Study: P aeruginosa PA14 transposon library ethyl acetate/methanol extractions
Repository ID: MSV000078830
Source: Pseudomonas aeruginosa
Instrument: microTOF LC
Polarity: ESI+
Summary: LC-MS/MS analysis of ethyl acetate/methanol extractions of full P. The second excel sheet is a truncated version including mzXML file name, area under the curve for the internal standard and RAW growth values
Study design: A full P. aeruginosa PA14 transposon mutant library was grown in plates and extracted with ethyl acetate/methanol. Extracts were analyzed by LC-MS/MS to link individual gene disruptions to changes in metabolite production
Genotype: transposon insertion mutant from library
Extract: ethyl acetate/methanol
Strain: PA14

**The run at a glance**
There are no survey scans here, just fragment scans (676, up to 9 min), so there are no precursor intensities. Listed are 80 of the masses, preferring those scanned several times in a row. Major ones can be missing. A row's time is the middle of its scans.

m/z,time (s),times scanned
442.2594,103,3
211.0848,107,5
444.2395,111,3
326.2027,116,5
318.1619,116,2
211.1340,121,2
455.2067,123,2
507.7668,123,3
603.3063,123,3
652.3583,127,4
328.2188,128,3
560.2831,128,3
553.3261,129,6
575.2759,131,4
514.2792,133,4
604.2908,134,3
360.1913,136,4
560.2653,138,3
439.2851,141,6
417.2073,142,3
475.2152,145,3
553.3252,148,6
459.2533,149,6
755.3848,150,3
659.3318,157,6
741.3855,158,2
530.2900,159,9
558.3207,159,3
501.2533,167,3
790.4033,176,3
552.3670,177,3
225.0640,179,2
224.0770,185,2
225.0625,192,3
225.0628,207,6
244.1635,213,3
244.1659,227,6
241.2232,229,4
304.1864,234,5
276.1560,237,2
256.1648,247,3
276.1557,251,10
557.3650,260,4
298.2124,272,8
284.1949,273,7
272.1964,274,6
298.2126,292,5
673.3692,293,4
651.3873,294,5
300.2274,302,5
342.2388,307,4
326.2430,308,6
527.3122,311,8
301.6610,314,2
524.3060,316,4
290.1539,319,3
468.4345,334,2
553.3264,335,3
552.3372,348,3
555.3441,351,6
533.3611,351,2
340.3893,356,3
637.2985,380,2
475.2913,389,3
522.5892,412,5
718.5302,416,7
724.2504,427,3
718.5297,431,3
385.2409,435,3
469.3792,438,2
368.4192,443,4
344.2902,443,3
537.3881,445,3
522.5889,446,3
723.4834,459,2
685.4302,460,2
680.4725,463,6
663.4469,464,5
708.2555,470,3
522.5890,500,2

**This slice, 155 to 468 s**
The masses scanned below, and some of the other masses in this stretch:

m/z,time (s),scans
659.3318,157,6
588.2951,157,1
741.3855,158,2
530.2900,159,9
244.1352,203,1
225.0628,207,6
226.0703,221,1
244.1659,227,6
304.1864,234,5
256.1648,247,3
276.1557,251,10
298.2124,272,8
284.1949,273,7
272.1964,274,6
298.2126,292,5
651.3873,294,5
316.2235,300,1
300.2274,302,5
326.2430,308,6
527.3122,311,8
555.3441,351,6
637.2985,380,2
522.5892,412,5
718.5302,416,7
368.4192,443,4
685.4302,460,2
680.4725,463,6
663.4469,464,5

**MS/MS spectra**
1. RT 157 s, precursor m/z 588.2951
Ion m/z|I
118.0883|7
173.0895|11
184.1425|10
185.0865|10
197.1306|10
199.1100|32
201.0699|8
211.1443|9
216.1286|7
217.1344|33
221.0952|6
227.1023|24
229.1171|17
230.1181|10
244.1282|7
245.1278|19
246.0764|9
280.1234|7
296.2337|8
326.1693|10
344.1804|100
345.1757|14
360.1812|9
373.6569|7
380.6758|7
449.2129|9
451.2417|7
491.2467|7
Ion formula probably C24H42N7O10+. This spectrum alone may not be enough to confirm it.
Peaks:
  491.2467 C19H35N6O9+
  449.2129 C19H33N2O10+
  280.1234 C8H18N5O6+
  245.1278 C14H17N2O2+
  221.0952 C16H13O+
  217.1344 C13H17N2O+
  211.1443 C11H19N2O2+

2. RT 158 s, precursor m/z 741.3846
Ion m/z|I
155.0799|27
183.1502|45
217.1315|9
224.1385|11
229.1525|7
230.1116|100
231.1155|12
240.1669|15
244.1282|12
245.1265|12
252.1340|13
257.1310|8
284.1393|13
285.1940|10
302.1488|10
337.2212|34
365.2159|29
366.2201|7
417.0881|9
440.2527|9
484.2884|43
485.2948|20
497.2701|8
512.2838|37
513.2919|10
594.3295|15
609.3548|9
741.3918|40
Tentatively CCC(C)C(NC(=O)C1CCCN1C(=O)CNC(=O)C1CCCN1C(=O)C(N)Cc1ccccc1)C(=O)N1CCCC1C(=O)NC(CC(N)=O)C(=O)O or a related isomer (C36H52N8O9, [M+H]+).
Peaks:
  741.3918 C36H53N8O9+ precursor
  284.1393 C16H18N3O2+
  252.1340 C12H18N3O3+
  240.1669 C7H22N5O4+
  224.1385 C11H18N3O2+
  183.1502 C10H19N2O+

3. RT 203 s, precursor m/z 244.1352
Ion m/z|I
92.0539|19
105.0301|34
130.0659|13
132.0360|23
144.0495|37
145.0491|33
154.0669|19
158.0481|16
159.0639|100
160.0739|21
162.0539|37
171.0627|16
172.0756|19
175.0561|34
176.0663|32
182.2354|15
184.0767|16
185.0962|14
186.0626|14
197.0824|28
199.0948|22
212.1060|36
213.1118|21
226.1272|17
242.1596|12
Ion formula probably C15H18NO2+.

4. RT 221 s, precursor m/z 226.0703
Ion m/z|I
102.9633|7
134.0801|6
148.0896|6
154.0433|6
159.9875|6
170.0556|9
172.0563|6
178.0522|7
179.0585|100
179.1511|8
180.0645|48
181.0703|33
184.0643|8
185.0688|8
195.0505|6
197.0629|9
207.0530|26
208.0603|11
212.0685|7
Ion formula probably C10H12NO5+.
Peaks:
  208.0603 C10H10NO4+

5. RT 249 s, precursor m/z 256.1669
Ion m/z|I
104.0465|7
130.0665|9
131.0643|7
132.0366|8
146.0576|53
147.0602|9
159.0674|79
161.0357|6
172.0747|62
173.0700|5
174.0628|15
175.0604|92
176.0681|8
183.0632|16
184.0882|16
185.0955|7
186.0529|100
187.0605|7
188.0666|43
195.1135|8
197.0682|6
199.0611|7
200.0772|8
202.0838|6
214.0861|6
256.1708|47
Ion formula probably C17H22NO+. Some main peaks are unassigned, so the spectrum may be mixed.

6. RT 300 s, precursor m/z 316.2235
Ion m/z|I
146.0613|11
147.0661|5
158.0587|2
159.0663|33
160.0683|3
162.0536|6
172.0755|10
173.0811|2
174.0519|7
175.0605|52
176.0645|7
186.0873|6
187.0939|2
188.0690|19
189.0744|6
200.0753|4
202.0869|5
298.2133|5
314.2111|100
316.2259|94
C20H30NO2+; most likely C20H29NO2 as [M+H]+. No structure assigned.

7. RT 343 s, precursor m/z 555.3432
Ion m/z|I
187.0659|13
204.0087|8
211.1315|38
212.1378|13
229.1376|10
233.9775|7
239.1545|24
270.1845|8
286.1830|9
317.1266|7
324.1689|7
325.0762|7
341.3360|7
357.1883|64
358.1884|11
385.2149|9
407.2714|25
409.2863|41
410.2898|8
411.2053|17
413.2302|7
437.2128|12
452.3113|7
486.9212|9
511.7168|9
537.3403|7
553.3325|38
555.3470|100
Ion formula probably C28H50NaO9+. What was isolated is the M+2 isotope of that ion.

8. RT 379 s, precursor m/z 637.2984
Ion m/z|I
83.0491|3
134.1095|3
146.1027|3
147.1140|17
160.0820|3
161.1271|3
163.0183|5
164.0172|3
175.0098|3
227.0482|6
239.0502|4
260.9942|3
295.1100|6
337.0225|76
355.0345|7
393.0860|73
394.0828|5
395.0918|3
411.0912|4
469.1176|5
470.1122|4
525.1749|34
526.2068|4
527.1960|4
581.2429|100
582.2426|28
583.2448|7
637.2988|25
Ion formula probably C33H51O8P2+.
Ranked candidates for C33H50O8P2 [M+H]+:
  CC(C)(C)c1ccc(OP2(=O)OCC3(CO2)COP(=O)(Oc2ccc(C(C)(C)C)cc2C(C)(C)C)OC3)c(C(C)(C)C)c1: 0.47
  not listed: 0.53
Peaks:
  637.2988 C33H51O8P2+ precursor
  581.2429 C29H43O8P2+
  525.1749 C25H35O8P2+
  469.1176 C21H27O8P2+
  393.0860 C15H23O8P2+

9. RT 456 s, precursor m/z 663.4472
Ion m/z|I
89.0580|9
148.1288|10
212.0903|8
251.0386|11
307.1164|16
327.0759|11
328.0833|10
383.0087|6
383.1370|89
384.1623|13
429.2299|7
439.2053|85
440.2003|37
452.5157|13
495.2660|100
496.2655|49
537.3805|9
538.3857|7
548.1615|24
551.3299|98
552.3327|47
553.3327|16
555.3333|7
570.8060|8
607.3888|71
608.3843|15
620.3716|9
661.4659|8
[M+H]+ of C42H63O4P, probably Tris(2,4-di-tert-butylphenyl)phosphate, CC(C)(C)c1ccc(OP(=O)(Oc2ccc(C(C)(C)C)cc2C(C)(C)C)Oc2ccc(C(C)(C)C)cc2C(C)(C)C)c(C(C)(C)C)c1. Likely class: Organic phosphoric acids and derivatives.
Ranked candidates for C42H63O4P [M+H]+:
  Tris(2,4-di-tert-butylphenyl)phosphate, CC(C)(C)c1ccc(OP(=O)(Oc2ccc(C(C)(C)C)cc2C(C)(C)C)Oc2ccc(C(C)(C)C)cc2C(C)(C)C)c(C(C)(C)C)c1: 0.81
  not listed: 0.19
Peaks:
  607.3888 C38H56O4P+
  551.3299 C34H48O4P+
  495.2660 C30H40O4P+
  439.2053 C26H32O4P+
  383.1370 C22H24O4P+
  327.0759 C18H16O4P+

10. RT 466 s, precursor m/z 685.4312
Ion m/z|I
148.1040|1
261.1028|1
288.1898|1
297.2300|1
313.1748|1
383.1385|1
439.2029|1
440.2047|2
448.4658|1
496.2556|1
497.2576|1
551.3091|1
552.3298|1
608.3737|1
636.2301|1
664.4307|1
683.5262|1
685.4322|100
Elutes with scan 9, and together they fit one molecule, C42H63O4P, as [M+H]+ there and [M+Na]+ here. [M+Na]+ of C42H63O4P; best candidate, uncertain: Tris(2,4-di-tert-butylphenyl)phosphate, CC(C)(C)c1ccc(OP(=O)(Oc2ccc(C(C)(C)C)cc2C(C)(C)C)Oc2ccc(C(C)(C)C)cc2C(C)(C)C)c(C(C)(C)C)c1. This ion alone may not settle the call.

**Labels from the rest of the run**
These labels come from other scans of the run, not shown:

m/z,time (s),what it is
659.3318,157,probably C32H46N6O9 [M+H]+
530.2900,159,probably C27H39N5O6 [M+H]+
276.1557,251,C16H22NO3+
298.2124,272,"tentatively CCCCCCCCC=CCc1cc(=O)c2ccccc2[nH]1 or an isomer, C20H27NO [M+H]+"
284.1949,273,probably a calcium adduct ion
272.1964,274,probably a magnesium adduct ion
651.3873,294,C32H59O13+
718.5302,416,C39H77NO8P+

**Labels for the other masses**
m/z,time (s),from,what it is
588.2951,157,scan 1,tentatively C24H42N7O10+
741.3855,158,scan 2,"tentatively CCC(C)C(NC(=O)C1CCCN1C(=O)CNC(=O)C1CCCN1C(=O)C(N)Cc1ccccc1)C(=O)N1CCCC1C(=O)NC(CC(N)=O)C(=O)O or an isomer, C36H52N8O9 [M+H]+"
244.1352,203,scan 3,tentatively C15H18NO2+
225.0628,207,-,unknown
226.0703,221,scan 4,tentatively C10H12NO5+
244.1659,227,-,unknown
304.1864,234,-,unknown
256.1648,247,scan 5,tentatively C17H22NO+ (the spectrum may be mixed)
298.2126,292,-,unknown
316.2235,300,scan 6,probably C20H29NO2 [M+H]+
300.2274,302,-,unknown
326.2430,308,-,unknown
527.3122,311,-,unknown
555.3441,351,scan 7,perhaps an isotope peak of C28H50NaO9+
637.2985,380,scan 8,tentatively C33H51O8P2+
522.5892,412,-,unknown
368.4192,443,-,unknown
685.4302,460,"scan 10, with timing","probably [M+Na]+ of the molecule that gives 663.4469 (likely Tris(2,4-di-tert-butylphenyl)phosphate), usually a lab contaminant"
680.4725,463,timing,"probably [M+NH4]+ of the molecule that gives 663.4469 (likely Tris(2,4-di-tert-butylphenyl)phosphate), usually a lab contaminant"
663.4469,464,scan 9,"likely Tris(2,4-di-tert-butylphenyl)phosphate, C42H63O4P [M+H]+, usually a lab contaminant"

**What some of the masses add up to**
- At 464 s, 3 masses probably come from one molecule, likely Tris(2,4-di-tert-butylphenyl)phosphate (C42H63O4P), usually a lab contaminant: 663.4469 [M+H]+, 685.4302 [M+Na]+ and 680.4725 [M+NH4]+.